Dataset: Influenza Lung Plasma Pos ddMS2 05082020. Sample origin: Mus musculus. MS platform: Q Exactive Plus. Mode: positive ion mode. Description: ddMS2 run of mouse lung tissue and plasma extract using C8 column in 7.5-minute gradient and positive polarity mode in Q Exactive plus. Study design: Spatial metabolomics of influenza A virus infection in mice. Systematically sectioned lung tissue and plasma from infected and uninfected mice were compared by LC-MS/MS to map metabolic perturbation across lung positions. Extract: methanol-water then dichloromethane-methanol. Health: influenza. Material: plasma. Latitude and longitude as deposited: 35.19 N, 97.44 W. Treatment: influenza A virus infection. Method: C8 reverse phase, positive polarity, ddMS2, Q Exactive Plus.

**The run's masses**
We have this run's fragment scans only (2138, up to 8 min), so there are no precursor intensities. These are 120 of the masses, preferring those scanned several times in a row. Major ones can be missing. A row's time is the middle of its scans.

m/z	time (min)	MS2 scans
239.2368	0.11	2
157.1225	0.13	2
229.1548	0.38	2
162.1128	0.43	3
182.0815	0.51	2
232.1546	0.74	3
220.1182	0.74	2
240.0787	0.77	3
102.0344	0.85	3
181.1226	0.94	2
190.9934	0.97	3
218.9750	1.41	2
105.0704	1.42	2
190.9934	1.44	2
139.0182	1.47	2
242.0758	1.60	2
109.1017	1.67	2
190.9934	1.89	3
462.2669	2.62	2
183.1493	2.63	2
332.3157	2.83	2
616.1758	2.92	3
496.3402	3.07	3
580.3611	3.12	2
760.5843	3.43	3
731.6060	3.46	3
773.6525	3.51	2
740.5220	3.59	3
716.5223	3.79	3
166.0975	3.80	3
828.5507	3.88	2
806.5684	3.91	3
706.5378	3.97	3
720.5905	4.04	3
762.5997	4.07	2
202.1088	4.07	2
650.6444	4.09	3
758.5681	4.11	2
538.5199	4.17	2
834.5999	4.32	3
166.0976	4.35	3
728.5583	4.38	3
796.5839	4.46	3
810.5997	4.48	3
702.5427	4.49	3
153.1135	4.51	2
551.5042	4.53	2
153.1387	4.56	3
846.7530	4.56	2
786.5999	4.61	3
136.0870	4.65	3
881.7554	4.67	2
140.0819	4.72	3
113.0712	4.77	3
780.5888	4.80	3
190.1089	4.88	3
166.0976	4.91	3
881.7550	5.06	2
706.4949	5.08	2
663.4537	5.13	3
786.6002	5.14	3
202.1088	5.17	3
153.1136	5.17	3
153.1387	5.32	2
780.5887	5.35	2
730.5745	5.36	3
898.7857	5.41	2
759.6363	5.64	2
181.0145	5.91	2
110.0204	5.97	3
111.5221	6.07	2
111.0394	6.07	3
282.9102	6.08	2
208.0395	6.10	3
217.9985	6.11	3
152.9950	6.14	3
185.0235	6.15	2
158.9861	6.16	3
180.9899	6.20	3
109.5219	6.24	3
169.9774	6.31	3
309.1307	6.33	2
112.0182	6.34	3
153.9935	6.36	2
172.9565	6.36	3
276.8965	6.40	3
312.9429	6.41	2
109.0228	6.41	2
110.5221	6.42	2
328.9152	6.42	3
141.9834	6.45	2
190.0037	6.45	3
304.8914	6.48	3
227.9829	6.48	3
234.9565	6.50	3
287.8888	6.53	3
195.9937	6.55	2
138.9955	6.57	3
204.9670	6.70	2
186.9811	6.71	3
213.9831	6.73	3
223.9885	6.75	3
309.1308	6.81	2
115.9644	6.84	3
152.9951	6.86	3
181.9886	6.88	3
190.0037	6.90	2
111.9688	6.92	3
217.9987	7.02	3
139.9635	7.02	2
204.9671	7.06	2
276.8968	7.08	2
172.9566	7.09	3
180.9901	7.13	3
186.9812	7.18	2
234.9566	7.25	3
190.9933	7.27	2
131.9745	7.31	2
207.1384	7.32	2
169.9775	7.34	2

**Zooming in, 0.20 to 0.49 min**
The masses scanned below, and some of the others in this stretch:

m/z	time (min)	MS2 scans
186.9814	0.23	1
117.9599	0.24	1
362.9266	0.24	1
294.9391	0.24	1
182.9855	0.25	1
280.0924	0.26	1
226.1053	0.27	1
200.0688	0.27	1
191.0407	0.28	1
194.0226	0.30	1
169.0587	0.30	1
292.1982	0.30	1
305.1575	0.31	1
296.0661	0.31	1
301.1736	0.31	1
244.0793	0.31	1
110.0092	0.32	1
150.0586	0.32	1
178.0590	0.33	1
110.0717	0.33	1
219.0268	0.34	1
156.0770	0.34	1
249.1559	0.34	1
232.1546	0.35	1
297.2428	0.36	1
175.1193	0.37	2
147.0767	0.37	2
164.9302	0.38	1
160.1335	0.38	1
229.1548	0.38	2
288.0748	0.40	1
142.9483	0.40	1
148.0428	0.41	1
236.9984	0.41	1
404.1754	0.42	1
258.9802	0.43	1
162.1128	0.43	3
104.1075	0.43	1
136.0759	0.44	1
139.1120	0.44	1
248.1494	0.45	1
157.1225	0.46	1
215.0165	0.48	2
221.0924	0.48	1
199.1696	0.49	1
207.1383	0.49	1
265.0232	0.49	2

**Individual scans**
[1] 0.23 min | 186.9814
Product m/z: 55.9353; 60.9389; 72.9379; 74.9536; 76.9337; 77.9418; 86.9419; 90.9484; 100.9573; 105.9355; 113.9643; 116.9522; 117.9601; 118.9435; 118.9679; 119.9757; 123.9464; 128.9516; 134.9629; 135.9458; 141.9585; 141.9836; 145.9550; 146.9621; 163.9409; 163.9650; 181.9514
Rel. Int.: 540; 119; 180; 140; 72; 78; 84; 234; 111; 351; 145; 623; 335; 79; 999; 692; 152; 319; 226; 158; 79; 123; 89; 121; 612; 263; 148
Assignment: Reads as inorganic or metal-containing ion. (p = 0.80)

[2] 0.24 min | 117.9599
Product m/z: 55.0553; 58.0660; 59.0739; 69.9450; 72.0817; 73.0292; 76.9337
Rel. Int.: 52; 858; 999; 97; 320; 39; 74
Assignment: No confident formula. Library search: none.

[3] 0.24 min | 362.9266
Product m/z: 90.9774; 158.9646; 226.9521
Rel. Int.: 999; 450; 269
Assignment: Reads as salt cluster ion. (p = 0.80)

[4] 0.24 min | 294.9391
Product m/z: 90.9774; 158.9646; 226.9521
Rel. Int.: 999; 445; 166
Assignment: Reads as salt cluster ion. (p = 0.80)

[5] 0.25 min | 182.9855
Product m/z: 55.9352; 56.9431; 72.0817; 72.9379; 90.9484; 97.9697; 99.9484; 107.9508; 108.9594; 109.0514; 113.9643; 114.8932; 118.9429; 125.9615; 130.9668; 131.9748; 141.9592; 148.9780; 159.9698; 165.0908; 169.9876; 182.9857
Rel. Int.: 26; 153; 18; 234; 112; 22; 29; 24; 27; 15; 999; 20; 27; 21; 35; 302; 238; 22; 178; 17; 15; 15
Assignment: Reads as inorganic or metal-containing ion. (p = 0.80)

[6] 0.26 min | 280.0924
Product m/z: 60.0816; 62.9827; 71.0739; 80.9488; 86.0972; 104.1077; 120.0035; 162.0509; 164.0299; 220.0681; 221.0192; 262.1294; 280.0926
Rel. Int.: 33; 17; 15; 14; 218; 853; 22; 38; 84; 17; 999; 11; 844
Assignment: Fragments: 221.0192 C5H11NaO6P+, 104.1077 C5H14NO+. C8H20NO6P, seen as [M+Na]+; assigned to Glycero-3-phosphocholine, C[N+](C)(C)CCOP(=O)([O-])OCC(O)CO. (p = 0.98). Class: Glycerophospholipids.
Chance of each structure for C8H20NO6P [M+Na]+:
0.98 Glycero-3-phosphocholine, C[N+](C)(C)CCOP(=O)([O-])OCC(O)CO
0.02 something else

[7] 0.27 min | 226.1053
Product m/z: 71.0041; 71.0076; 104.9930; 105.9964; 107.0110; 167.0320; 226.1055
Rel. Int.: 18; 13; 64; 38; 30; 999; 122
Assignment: Losses from the precursor: C3H9N to 167.0320. [M+Na]+ of C9H17NO4, probably Acetylcarnitine, CC(=O)OC(CC(=O)O)C[N+](C)(C)C. (p = 0.77).
Chance of each structure for C9H18NO4 [M+Na]+:
0.77 Acetylcarnitine, CC(=O)OC(CC(=O)O)C[N+](C)(C)C
0.23 something else

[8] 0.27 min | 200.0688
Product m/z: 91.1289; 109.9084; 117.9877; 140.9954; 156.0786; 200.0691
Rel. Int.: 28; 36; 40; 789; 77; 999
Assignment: Losses from the precursor: C3H9N to 140.9954. Ion C7H15KNO3+, likely [M+K]+ of C7H15NO3; structure open. This ion alone may not settle the call. (p = 0.71)

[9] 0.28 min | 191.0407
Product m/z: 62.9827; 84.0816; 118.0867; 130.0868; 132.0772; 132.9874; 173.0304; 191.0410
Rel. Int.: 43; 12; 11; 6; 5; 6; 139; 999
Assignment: Losses from the precursor: H2O to 173.0304. No confident formula. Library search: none.

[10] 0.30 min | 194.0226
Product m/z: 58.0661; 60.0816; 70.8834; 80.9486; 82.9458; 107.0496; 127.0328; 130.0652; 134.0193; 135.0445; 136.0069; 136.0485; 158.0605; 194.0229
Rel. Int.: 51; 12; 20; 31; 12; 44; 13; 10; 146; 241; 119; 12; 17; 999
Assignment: Low-mass fragments fit 58.0661 C3H8N+. No confident formula. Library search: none.

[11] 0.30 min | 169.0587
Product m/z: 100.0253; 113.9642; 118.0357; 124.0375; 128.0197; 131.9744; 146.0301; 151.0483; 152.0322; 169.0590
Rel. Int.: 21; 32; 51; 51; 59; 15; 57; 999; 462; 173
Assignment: Fragments: 152.0322 C5H7NNaO3+, 151.0483 C5H8N2NaO2+, 124.0375 C4H7NNaO2+. C5H10N2O3, seen as [M+Na]+; assigned to Glutamine, NC(=O)CCC(N)C(=O)O. (p = 0.93). Class: Carboxylic acids and derivatives.
Chance of each structure for C5H10N2O3 [M+Na]+:
0.93 Glutamine, NC(=O)CCC(N)C(=O)O
0.07 something else

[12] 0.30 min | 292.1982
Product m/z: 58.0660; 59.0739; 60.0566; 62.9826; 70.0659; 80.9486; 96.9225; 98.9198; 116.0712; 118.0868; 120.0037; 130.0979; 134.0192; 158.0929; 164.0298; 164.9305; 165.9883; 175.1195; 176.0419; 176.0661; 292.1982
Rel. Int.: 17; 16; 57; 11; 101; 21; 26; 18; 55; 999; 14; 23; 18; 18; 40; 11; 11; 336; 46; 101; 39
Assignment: Low-mass fragments fit 118.0868 C5H12NO2+, 116.0712 C5H10NO2+, 70.0659 C4H8N+. No confident formula. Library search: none.

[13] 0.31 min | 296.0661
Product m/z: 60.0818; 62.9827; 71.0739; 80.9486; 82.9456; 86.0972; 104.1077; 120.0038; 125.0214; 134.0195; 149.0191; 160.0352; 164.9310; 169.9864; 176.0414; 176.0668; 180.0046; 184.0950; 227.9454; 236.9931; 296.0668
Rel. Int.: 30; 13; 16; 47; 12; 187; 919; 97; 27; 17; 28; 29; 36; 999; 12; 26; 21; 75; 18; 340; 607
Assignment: Elutes with scan 6, and the two masses fit one molecule, C8H20NO6P, as [M+Na]+ there and [M+K]+ here. The ion is then C8H20KNO6P+.

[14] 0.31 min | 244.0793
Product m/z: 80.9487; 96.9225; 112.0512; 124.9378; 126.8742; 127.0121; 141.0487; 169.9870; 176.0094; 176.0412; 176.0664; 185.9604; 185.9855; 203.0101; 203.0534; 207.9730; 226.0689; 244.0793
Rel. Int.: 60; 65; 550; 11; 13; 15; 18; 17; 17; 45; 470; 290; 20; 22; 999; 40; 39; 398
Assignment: Tentative composition C8H15NNaO6+. A better scan would help confirm this.

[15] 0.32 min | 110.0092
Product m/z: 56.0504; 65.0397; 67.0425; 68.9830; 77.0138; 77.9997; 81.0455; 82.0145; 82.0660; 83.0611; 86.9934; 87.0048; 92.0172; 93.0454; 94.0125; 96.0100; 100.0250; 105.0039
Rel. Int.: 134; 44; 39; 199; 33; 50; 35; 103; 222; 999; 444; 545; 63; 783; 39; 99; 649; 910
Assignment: Reads as magnesium adduct ion (MgC3H4NO2+). (p = 0.80)

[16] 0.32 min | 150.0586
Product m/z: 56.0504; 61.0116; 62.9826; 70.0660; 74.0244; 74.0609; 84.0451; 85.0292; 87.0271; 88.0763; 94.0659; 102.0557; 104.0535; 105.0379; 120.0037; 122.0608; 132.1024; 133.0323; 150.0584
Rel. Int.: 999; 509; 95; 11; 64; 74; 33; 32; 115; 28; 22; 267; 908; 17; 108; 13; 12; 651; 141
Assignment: Assigned product ions: 133.0323 C5H9O2S+, 104.0535 C4H10NS+, 61.0116 C2H5S+, 56.0504 C3H6N+. C5H11NO2S, seen as [M+H]+. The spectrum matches Methionine, O=C(O)C(N)CCSC (MSI level 2).

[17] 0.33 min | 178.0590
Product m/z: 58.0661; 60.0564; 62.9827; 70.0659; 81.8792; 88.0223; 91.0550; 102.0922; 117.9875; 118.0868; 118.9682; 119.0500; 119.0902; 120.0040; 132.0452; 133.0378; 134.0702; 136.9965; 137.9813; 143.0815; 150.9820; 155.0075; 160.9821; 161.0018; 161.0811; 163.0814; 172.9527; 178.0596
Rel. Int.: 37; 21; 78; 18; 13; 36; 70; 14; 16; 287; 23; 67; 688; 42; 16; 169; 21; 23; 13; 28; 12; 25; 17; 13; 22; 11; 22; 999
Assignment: Losses from the precursor: CH3NO to 133.0378. Fragment formulas: 133.0378 C5H6N2NaO+, 58.0661 C3H8N+. Tentative composition C6H9N3NaO2+.

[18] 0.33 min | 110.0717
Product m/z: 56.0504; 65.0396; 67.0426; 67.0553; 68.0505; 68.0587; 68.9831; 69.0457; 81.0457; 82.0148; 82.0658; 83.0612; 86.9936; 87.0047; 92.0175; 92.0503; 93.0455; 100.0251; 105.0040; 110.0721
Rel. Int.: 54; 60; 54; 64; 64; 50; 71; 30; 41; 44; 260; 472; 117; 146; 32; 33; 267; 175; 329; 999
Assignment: Losses from the precursor: NH3 to 93.0455, HCN to 83.0612. The ion is C5H8N3+. May be an in-source fragment.

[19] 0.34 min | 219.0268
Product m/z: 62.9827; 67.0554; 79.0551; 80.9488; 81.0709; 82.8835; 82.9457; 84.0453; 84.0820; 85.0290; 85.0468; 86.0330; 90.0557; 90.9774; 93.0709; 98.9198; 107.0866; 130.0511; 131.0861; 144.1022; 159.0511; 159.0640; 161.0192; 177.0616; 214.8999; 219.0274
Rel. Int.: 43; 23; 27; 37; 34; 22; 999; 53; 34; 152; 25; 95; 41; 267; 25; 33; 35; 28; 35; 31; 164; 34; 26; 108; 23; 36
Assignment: Low-mass fragments fit 85.0290 C4H5O2+, 84.0453 C4H6NO+. No confident formula. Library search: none.

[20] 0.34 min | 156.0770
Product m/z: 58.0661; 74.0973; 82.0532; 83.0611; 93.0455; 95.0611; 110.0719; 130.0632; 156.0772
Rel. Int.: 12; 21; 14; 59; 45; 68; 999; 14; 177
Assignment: Assigned product ions: 110.0719 C5H8N3+, 95.0611 C5H7N2+. [M+H]+, C6H9N3O2, NC(Cc1cnc[nH]1)C(=O)O, histidine [level 2]. Class: Organic acids and derivatives > Carboxylic acids and derivatives.

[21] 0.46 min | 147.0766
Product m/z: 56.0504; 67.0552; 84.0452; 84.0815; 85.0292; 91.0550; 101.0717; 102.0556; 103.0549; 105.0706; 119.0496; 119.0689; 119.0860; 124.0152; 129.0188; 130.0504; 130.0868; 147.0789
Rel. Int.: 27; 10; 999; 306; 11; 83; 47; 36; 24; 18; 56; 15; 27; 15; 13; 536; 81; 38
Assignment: Comes out with scan 11, and together they fit one molecule, C5H10N2O3, as [M+Na]+ there and [M+H]+ here. Peaks explained: 130.0504 C5H8NO3+, 102.0556 C4H8NO2+, 101.0717 C4H9N2O+, 85.0292 C4H5O2+, 84.0452 C4H6NO+, 56.0504 C3H6N+. Level 2: Glutamine | C5H10N2O3 | [M+H]+ | N=C(O)CCC(N)C(=O)O. Class: Carboxylic acids and derivatives.

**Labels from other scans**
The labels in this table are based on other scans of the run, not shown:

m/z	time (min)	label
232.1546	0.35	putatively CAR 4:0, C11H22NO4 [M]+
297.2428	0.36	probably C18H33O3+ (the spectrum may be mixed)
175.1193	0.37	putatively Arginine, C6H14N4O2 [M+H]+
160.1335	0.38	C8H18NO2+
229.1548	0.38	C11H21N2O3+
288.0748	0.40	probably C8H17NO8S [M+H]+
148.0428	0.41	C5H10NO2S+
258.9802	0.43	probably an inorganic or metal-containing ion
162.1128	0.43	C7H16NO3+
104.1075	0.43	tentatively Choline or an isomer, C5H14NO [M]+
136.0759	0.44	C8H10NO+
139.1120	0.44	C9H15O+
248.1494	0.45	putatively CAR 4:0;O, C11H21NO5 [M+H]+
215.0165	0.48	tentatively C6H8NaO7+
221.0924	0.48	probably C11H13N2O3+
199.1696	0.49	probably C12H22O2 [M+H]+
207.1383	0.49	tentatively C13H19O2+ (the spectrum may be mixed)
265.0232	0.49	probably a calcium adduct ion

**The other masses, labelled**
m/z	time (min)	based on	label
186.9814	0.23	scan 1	probably an inorganic or metal-containing ion
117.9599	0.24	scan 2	not assigned
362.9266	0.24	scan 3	probably a salt cluster ion
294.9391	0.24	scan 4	probably a salt cluster ion
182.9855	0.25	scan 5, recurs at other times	probably an inorganic or metal-containing ion (perhaps background, or a peak's tail)
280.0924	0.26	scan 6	Glycero-3-phosphocholine, C8H20NO6P [M+Na]+
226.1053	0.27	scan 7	likely Acetylcarnitine, C9H17NO4 [M+Na]+
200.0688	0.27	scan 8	probably C7H15NO3 [M+K]+
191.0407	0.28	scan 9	not assigned
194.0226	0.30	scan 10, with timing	probably [M+2Na-H]+ of the molecule that gives 150.0586 (putatively Methionine)
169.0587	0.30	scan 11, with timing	probably [M+Na]+ of the molecule that gives 147.0767 (putatively Glutamine)
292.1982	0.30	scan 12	not assigned
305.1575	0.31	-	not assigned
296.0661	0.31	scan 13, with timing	probably [M+K]+ of the molecule that gives 280.0924 (Glycero-3-phosphocholine)
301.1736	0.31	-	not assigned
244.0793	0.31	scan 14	tentatively C8H15NNaO6+
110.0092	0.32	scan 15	probably a magnesium adduct ion
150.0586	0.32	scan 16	putatively Methionine, C5H11NO2S [M+H]+
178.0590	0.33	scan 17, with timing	probably [M+Na]+ of the molecule that gives 156.0770 (putatively histidine)
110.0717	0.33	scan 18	probably C5H8N3+
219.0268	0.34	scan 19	not assigned
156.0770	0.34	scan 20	putatively histidine, C6H9N3O2 [M+H]+
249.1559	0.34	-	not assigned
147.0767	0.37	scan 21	putatively Glutamine, C5H10N2O3 [M+H]+
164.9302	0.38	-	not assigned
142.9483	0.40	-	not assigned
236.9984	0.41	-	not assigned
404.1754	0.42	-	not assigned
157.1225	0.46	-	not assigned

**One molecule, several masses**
- At 0.26 min, 2 masses probably come from one molecule, Glycero-3-phosphocholine (C8H20NO6P): 280.0924 [M+Na]+ and 296.0661 [M+K]+.
- At 0.32 min, 2 masses probably come from one molecule, putatively Methionine (C5H11NO2S): 150.0586 [M+H]+ and 194.0226 [M+2Na-H]+.
- At 0.34 min, 2 masses probably come from one molecule, putatively histidine (C6H9N3O2): 156.0770 [M+H]+ and 178.0590 [M+Na]+.
- At 0.37 min, 2 masses probably come from one molecule, putatively Glutamine (C5H10N2O3): 147.0767 [M+H]+ and 169.0587 [M+Na]+.